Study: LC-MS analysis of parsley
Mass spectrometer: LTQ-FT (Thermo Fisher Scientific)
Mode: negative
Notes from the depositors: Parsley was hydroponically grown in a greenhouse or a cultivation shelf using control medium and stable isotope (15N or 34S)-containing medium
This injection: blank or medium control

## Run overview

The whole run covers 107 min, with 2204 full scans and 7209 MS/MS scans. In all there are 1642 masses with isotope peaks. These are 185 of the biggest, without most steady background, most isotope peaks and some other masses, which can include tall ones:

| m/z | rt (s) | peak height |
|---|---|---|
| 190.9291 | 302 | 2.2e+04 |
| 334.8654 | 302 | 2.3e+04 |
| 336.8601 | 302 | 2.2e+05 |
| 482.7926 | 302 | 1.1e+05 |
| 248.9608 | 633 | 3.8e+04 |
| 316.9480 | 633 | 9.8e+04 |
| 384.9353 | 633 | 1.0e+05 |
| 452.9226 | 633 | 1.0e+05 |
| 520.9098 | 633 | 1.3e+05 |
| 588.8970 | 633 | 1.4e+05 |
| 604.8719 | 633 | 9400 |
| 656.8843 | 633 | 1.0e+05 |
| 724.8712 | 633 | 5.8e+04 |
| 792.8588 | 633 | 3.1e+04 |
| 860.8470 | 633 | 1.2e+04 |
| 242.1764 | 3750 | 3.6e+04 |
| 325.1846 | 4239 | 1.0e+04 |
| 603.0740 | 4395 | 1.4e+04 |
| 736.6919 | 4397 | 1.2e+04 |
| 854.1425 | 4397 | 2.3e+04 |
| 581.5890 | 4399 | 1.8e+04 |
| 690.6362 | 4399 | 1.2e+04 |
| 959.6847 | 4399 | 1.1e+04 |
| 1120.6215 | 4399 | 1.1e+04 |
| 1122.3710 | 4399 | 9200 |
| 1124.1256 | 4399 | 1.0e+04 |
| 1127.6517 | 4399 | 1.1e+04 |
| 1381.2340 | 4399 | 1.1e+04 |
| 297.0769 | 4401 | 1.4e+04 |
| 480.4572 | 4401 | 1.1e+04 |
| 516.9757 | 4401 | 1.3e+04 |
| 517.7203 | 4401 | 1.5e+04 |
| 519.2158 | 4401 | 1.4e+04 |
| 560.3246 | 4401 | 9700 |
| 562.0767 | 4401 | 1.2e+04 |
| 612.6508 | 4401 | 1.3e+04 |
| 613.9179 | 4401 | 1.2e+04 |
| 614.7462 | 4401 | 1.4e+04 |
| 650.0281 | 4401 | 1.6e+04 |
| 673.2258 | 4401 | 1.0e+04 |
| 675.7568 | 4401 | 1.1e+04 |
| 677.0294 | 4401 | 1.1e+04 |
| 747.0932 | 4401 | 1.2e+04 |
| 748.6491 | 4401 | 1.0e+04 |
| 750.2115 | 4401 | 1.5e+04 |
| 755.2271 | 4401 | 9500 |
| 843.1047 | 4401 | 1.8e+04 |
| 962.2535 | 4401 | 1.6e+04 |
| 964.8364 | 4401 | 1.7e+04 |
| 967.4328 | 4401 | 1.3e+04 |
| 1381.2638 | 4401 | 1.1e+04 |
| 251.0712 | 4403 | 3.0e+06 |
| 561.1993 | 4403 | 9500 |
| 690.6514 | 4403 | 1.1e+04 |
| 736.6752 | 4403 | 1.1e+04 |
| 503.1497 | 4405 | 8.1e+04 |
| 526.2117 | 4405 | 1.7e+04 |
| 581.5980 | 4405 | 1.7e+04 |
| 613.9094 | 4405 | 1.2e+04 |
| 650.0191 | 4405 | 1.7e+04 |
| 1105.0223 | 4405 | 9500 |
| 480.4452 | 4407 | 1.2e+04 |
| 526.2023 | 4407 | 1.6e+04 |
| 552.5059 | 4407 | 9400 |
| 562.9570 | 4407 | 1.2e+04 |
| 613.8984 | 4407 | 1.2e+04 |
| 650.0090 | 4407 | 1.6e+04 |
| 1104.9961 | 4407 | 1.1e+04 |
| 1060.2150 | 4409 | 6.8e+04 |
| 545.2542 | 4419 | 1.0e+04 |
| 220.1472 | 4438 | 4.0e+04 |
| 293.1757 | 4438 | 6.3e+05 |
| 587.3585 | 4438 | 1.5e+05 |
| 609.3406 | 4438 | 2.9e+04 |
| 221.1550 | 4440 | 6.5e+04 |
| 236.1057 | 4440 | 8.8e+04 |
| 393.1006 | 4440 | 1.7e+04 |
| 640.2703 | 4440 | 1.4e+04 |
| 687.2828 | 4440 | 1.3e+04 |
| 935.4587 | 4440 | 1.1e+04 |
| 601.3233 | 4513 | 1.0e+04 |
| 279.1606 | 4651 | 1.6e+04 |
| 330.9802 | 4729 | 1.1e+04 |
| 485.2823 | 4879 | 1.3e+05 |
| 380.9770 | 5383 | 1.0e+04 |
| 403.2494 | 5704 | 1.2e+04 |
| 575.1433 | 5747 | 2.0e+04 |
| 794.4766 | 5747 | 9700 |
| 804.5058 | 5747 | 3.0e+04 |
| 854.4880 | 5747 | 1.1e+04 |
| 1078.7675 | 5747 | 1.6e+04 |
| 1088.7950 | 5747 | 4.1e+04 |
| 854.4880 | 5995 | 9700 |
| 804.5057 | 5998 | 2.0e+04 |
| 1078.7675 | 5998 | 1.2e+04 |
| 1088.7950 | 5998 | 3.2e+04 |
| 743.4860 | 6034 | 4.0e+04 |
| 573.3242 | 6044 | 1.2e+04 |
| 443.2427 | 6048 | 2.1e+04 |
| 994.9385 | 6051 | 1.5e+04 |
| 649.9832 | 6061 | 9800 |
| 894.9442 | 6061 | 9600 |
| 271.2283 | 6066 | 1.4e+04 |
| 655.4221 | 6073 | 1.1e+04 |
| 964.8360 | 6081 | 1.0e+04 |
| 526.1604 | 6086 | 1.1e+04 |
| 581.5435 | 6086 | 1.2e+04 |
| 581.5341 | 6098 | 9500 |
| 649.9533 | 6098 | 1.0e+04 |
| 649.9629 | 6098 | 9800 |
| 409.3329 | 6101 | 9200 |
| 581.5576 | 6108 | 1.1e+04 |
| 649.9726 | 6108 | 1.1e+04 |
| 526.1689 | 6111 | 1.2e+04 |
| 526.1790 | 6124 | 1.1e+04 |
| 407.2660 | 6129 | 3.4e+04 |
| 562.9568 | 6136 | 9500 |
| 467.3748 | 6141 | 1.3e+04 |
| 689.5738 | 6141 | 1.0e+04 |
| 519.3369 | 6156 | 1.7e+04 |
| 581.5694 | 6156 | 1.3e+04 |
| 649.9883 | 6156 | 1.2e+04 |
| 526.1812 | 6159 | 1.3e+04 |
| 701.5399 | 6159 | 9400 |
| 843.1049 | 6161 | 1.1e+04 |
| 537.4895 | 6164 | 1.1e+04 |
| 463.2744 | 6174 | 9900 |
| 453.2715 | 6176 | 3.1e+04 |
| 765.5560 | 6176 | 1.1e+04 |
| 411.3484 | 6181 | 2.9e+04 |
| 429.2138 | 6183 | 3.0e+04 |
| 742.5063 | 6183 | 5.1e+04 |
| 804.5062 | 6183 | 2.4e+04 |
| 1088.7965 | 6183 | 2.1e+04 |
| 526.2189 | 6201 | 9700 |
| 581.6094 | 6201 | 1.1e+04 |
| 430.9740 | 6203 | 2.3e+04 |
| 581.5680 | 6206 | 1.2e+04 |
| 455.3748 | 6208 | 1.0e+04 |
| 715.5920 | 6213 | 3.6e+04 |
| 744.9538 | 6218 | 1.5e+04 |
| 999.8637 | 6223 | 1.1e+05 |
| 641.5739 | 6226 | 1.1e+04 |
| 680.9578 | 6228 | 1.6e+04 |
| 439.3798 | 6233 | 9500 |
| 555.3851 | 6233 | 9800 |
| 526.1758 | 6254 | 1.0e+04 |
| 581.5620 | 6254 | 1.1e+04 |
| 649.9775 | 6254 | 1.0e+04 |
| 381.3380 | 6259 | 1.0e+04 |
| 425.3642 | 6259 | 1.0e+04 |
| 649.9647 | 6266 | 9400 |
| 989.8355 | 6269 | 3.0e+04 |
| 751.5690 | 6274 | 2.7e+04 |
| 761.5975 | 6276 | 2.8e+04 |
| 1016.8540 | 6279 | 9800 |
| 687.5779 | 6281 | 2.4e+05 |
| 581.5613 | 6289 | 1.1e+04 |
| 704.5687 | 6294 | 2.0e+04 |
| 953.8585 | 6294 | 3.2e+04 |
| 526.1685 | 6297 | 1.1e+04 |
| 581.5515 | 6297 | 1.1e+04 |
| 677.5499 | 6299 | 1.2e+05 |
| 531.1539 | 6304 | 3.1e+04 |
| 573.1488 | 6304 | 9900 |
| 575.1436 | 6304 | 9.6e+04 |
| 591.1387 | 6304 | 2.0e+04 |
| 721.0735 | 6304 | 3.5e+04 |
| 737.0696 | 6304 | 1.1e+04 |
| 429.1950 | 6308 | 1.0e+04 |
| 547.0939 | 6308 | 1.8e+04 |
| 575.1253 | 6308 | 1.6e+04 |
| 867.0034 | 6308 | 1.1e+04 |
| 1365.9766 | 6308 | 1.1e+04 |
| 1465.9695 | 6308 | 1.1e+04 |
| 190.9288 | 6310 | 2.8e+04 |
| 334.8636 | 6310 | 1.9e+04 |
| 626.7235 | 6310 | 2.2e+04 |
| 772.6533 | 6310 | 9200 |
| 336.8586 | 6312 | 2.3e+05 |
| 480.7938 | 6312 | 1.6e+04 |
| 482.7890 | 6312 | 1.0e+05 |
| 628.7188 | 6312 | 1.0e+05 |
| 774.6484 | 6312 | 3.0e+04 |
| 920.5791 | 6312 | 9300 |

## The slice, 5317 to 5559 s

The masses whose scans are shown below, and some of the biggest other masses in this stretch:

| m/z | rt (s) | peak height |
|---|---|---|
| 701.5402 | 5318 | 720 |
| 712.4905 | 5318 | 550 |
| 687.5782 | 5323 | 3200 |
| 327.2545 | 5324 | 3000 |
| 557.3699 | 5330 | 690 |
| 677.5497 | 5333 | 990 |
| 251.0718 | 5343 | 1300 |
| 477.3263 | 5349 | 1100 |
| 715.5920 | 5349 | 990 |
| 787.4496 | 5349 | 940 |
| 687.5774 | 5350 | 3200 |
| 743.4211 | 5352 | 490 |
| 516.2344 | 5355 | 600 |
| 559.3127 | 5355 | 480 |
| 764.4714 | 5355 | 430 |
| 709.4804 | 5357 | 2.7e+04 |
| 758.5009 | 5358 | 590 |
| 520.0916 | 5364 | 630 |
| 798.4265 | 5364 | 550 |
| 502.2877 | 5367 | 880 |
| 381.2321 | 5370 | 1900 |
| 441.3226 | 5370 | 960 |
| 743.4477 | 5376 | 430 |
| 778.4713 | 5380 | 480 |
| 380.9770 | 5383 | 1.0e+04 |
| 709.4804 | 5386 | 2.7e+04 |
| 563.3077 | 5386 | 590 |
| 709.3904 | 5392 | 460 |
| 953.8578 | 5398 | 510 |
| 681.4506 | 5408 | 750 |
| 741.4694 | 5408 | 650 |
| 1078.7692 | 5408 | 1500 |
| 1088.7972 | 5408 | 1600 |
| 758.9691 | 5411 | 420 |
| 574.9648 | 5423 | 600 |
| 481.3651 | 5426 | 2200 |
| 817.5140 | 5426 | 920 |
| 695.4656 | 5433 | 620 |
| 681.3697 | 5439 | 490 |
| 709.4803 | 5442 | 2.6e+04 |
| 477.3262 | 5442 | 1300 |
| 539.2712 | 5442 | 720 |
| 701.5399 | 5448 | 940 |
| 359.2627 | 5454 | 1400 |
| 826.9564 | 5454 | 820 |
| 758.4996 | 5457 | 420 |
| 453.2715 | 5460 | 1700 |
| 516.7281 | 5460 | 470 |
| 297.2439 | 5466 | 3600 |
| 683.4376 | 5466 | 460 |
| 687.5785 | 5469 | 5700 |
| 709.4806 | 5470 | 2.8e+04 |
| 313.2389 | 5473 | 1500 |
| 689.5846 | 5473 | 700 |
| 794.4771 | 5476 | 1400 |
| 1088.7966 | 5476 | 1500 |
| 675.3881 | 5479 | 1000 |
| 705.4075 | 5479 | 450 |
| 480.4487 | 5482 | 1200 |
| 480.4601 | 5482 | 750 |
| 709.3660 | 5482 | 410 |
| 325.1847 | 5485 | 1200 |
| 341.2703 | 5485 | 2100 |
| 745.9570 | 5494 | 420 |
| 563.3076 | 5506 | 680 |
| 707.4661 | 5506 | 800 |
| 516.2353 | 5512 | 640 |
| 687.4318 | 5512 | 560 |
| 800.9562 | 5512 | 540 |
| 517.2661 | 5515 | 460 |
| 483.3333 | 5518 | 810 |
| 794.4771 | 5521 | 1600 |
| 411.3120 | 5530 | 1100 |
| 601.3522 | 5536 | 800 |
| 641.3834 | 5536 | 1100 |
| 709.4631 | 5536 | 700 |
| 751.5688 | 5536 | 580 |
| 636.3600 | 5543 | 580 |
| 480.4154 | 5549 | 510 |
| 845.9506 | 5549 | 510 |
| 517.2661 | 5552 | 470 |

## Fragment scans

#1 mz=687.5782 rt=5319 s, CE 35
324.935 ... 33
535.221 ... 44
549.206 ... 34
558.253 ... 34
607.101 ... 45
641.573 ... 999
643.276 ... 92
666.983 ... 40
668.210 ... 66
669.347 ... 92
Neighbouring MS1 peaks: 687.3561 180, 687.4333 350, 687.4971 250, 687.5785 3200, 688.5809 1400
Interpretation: Ion formula probably C40H79O8-. Confidence 0.81.
Peak assignments:
  m/z 641.573 C39H77O6-

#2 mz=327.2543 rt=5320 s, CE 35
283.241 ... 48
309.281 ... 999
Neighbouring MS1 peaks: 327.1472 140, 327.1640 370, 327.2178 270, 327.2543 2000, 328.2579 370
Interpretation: Ion formula probably C19H35O4-. Much of the strong signal is not assigned to this ion.

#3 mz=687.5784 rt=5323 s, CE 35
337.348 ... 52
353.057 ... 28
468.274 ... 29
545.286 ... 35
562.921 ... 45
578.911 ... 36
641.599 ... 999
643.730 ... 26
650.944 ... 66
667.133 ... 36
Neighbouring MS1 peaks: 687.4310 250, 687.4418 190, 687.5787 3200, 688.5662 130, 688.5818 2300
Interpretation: Ion formula probably C40H79O8-. This scan alone may not settle the call. Much of the strong signal is not assigned to this ion.

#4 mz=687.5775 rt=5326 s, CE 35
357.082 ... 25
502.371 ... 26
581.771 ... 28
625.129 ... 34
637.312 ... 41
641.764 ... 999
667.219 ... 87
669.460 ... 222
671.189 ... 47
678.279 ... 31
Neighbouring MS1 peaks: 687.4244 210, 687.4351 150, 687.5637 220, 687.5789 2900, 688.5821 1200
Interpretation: Ion formula probably C40H79O8-. Much of the strong signal is not assigned to this ion.

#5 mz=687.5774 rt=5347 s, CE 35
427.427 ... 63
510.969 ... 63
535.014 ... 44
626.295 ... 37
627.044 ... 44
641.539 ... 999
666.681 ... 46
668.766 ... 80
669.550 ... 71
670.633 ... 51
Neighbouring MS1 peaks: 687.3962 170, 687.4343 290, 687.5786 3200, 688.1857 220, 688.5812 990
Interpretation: Ion formula probably C40H79O8-. Confidence 0.58.
Peak assignments:
  m/z 641.539 C38H73O7-

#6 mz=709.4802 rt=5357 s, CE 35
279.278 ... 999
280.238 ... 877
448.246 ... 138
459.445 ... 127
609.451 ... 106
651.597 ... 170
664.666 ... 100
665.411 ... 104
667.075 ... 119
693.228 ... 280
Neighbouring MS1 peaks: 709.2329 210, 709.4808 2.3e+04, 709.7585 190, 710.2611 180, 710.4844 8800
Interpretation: Ion formula probably C40H70O8P-. This scan alone may not settle the call. Much of the strong signal is not assigned to this ion.

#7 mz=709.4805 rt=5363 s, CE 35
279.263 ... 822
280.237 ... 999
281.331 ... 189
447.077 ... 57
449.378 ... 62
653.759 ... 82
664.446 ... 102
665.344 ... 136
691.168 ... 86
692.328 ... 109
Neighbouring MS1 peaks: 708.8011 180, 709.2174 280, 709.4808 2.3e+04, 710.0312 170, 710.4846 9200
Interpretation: Ion formula probably C40H70O8P-. This scan alone may not settle the call. Much of the strong signal is not assigned to this ion.

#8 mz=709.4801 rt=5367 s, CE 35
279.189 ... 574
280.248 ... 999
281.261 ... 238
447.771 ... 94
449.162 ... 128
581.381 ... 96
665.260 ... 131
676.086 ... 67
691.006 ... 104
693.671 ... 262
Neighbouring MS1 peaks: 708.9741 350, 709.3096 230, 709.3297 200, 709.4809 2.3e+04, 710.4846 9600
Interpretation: Ion formula probably C40H70O8P-. This scan alone may not settle the call. Much of the strong signal is not assigned to this ion.

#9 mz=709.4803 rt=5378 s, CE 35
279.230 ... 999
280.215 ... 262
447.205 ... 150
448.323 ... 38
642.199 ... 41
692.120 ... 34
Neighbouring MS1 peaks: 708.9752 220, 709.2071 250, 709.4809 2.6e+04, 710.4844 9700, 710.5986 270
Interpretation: Ion formula probably C40H70O8P-. This scan alone may not settle the call. Much of the strong signal is not assigned to this ion.

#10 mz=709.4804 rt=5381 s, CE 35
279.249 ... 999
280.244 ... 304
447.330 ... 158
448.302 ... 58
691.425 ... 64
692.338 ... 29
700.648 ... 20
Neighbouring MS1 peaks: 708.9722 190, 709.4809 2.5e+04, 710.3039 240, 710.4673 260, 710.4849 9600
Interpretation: Ion formula probably C40H70O8P-. This scan alone may not settle the call. Much of the strong signal is not assigned to this ion.

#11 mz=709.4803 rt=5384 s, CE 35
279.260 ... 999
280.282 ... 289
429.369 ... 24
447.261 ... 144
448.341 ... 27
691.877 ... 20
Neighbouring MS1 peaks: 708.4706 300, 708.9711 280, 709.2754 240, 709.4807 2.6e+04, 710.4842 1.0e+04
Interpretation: Ion formula probably C40H70O8P-. This scan alone may not settle the call. Much of the strong signal is not assigned to this ion.

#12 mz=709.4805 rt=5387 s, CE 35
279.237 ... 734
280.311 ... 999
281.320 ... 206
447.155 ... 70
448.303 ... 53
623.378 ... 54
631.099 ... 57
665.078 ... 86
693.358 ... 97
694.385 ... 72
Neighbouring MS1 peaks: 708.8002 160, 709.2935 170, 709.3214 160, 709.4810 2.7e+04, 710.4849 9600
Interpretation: Ion formula probably C40H70O8P-. Much of the strong signal is not assigned to this ion.

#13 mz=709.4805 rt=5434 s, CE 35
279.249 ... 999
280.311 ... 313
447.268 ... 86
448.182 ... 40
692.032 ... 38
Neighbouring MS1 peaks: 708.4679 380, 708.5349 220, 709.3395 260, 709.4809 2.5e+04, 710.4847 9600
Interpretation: Ion formula probably C40H70O8P-. This scan alone may not settle the call.

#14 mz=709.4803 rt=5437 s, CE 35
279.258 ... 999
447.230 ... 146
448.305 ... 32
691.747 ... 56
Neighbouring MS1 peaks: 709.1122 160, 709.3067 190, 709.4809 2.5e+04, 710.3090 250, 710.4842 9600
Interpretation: Ion formula probably C40H70O8P-. This scan alone may not settle the call. Much of the strong signal is not assigned to this ion.

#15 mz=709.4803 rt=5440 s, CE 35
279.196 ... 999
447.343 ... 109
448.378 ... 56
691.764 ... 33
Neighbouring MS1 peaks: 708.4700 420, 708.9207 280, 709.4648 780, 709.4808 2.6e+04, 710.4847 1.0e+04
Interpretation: C40H70O8P-; most likely C40H71O8P as [M-H]-. No structure assigned. This scan alone may not settle the call. Confidence 0.70.
Ranked candidates for C40H71O8P [M-H]-:
  0.10 CCCCCC=CCC=CCCCCCCCC(=O)OCC(COP(=O)(O)OC)OC(=O)CCCCCCCC=CCC=CCCCCC
  0.04 CCCCC=CCC=CCCCCCCCC(=O)OCC(COP(=O)(O)OCC)OC(=O)CCCCCCCC=CCC=CCCCCC
  0.86 none of these
Peak assignments:
  m/z 279.196 C17H27O3-

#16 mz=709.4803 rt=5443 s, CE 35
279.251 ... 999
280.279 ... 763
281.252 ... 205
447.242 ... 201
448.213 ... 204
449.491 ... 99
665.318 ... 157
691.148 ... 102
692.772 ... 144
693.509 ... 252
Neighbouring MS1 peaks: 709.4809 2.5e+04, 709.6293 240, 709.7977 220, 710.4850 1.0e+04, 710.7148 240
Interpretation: Ion formula probably C40H70O8P-. This scan alone may not settle the call. Much of the strong signal is not assigned to this ion.

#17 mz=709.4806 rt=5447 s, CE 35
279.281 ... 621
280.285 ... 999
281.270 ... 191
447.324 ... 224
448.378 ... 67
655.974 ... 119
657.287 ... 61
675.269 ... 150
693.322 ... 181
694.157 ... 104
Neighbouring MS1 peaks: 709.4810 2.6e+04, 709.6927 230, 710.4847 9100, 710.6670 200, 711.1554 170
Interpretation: Ion formula probably C40H70O8P-. This scan alone may not settle the call. Much of the strong signal is not assigned to this ion.

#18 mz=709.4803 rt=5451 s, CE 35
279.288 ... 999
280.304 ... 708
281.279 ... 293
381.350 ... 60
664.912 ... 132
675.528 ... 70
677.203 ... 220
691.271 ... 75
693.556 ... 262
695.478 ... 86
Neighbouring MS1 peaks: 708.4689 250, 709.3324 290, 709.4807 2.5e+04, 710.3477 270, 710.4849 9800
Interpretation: Ion formula probably C40H70O8P-. This scan alone may not settle the call. Much of the strong signal is not assigned to this ion.

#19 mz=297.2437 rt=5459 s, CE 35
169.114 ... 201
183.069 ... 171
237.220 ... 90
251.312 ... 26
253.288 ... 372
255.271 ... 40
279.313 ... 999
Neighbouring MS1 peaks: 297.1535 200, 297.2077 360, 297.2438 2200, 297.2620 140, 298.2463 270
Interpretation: Ion formula probably C18H33O3-. Much of the strong signal is not assigned to this ion.

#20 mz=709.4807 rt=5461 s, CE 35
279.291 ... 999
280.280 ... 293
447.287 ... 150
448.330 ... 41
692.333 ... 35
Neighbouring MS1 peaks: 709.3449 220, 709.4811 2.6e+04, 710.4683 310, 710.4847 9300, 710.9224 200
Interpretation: Ion formula probably C40H70O8P-. This scan alone may not settle the call. Much of the strong signal is not assigned to this ion.

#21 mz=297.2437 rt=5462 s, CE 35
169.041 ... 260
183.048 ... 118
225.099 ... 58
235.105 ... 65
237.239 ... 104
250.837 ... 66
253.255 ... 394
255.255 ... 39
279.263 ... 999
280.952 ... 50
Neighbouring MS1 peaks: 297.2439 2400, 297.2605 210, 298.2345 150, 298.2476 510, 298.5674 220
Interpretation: Ion formula probably C18H33O3-. Much of the strong signal is not assigned to this ion.

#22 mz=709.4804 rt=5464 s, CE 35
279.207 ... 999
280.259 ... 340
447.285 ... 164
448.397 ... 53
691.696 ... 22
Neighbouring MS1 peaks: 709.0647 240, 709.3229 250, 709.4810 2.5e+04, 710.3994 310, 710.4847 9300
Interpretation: Ion formula probably C40H70O8P-. This scan alone may not settle the call.

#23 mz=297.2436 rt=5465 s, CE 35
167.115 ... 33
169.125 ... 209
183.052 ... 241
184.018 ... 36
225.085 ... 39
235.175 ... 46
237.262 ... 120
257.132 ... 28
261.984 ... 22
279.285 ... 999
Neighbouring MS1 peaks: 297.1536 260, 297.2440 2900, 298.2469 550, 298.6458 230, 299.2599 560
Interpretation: Ion formula probably C18H33O3-. This scan alone may not settle the call. Much of the strong signal is not assigned to this ion.

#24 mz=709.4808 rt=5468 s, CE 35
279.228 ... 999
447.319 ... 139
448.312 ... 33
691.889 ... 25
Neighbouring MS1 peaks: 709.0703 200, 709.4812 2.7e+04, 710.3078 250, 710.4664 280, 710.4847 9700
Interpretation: Ion formula probably C40H70O8P-. This scan alone may not settle the call. Much of the strong signal is not assigned to this ion.

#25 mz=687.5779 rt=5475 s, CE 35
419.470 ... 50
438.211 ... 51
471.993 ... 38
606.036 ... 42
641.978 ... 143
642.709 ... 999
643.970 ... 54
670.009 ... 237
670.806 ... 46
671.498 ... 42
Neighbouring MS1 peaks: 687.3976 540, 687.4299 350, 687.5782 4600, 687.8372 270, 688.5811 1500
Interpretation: Ion formula probably C40H79O8-. This scan alone may not settle the call. Much of the strong signal is not assigned to this ion.

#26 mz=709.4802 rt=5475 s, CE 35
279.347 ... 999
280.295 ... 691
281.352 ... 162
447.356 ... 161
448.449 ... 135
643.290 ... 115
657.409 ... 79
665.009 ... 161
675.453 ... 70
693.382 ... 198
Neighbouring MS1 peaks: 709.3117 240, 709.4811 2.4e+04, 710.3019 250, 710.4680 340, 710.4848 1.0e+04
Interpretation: Ion formula probably C40H70O8P-. This scan alone may not settle the call. Much of the strong signal is not assigned to this ion.

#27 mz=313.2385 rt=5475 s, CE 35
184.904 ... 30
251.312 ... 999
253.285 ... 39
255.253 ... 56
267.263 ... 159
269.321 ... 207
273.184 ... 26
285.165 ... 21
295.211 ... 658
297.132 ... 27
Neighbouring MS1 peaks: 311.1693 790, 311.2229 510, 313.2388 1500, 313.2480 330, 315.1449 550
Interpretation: Ion formula probably C18H33O4-. Much of the strong signal is not assigned to this ion.

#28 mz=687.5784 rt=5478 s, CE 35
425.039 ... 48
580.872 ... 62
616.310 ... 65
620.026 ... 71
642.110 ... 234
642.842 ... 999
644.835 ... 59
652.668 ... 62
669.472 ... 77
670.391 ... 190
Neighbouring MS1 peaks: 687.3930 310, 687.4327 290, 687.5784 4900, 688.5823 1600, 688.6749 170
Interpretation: Ion formula probably C40H79O8-. This scan alone may not settle the call. Much of the strong signal is not assigned to this ion.

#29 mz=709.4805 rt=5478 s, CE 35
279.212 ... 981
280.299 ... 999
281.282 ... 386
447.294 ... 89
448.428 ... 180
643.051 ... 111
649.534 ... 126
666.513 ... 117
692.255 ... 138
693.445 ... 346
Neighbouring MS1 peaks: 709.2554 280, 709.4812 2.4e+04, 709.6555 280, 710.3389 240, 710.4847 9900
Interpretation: Ion formula probably C40H70O8P-. This scan alone may not settle the call. Much of the strong signal is not assigned to this ion.

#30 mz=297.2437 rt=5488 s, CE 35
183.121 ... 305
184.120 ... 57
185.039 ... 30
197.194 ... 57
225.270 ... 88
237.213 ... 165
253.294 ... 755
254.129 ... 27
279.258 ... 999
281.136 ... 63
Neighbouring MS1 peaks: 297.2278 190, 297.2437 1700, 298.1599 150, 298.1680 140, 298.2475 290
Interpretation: Ion formula probably C18H33O3-. Much of the strong signal is not assigned to this ion.

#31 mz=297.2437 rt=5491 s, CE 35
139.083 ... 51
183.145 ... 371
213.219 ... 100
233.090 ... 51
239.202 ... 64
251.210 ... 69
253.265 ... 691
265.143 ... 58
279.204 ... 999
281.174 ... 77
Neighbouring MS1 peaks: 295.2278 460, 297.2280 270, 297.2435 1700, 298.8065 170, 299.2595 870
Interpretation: Ion formula probably C18H33O3-. Much of the strong signal is not assigned to this ion.

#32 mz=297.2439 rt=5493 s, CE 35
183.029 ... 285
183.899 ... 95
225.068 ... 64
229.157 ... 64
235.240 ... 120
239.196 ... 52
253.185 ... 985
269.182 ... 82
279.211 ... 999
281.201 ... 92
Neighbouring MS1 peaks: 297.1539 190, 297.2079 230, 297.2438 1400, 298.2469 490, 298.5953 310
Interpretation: Ion formula probably C18H33O3-. This scan alone may not settle the call. Much of the strong signal is not assigned to this ion.

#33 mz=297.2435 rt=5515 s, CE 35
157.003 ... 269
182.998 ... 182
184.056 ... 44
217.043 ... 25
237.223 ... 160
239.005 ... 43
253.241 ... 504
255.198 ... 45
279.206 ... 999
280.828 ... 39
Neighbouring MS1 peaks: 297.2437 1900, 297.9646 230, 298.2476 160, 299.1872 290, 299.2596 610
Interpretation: Ion formula probably C18H33O3-. Much of the strong signal is not assigned to this ion.

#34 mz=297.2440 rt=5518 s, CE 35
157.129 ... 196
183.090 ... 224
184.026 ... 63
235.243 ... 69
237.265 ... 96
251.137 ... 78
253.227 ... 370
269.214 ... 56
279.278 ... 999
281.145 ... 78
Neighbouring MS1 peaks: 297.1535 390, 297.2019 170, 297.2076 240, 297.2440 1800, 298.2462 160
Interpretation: Ion formula probably C18H33O3-. This scan alone may not settle the call. Much of the strong signal is not assigned to this ion.

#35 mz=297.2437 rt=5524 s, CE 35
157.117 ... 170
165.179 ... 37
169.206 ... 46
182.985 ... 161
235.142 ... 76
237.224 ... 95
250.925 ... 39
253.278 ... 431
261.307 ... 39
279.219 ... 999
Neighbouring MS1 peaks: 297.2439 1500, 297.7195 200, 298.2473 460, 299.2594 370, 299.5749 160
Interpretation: Ion formula probably C18H33O3-. This scan alone may not settle the call. Much of the strong signal is not assigned to this ion.

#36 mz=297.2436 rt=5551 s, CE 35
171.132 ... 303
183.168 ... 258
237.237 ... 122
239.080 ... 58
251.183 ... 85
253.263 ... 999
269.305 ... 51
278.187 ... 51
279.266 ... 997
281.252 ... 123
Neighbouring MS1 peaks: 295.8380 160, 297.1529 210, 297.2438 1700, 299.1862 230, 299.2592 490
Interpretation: Ion formula probably C18H33O3-. Much of the strong signal is not assigned to this ion.

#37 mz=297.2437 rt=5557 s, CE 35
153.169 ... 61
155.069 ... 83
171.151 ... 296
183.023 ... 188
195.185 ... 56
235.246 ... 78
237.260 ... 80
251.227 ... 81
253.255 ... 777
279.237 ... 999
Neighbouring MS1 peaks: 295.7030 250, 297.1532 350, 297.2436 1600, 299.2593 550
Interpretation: C18H33O3-; most likely C18H34O3 as [M-H]-. No structure assigned.

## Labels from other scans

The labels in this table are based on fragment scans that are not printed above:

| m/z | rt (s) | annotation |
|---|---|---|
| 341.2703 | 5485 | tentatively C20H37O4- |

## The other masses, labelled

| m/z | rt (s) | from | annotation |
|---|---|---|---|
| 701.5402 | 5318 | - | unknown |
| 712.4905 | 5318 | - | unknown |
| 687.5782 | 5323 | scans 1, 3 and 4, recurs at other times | tentatively C40H79O8- (perhaps background, or a peak's tail) |
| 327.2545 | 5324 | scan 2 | tentatively C19H35O4- (the spectrum may be mixed) |
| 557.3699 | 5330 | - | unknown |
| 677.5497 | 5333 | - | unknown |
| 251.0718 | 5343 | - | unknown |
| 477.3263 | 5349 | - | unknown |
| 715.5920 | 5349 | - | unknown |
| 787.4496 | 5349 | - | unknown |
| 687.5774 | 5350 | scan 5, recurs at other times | tentatively C40H79O8- (perhaps background, or a peak's tail) |
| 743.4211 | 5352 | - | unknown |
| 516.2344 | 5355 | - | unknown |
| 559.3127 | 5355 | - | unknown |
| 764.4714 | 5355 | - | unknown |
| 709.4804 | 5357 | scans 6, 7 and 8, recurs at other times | tentatively C40H70O8P- (the spectrum may be mixed) (perhaps background, or a peak's tail) |
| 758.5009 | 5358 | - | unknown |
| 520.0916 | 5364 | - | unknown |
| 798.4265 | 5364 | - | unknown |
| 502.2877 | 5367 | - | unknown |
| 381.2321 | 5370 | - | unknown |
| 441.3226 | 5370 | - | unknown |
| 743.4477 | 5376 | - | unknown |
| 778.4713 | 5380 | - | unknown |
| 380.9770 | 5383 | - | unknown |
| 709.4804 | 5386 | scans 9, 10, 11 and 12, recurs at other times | tentatively C40H70O8P- (the spectrum may be mixed) (perhaps background, or a peak's tail) |
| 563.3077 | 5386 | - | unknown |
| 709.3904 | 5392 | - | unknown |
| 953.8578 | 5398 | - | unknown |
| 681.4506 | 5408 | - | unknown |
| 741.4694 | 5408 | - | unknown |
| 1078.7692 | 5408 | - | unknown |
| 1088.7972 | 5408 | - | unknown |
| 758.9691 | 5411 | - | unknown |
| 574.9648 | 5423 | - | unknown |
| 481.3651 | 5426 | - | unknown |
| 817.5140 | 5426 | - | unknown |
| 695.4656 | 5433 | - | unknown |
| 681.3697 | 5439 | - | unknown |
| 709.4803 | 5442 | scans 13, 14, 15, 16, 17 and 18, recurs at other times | probably C40H71O8P [M-H]- (perhaps background, or a peak's tail) |
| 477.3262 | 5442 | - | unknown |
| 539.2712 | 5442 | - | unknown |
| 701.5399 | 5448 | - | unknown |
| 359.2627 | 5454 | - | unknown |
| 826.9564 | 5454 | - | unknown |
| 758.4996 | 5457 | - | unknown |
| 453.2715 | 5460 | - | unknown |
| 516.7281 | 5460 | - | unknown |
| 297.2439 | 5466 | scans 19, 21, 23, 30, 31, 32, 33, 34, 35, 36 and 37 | probably C18H34O3 [M-H]- |
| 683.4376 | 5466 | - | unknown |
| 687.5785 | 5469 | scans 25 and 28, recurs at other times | tentatively C40H79O8- (the spectrum may be mixed) (perhaps background, or a peak's tail) |
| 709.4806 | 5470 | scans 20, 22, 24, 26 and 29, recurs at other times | tentatively C40H70O8P- (the spectrum may be mixed) (perhaps background, or a peak's tail) |
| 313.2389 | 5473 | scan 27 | tentatively C18H33O4- (the spectrum may be mixed) |
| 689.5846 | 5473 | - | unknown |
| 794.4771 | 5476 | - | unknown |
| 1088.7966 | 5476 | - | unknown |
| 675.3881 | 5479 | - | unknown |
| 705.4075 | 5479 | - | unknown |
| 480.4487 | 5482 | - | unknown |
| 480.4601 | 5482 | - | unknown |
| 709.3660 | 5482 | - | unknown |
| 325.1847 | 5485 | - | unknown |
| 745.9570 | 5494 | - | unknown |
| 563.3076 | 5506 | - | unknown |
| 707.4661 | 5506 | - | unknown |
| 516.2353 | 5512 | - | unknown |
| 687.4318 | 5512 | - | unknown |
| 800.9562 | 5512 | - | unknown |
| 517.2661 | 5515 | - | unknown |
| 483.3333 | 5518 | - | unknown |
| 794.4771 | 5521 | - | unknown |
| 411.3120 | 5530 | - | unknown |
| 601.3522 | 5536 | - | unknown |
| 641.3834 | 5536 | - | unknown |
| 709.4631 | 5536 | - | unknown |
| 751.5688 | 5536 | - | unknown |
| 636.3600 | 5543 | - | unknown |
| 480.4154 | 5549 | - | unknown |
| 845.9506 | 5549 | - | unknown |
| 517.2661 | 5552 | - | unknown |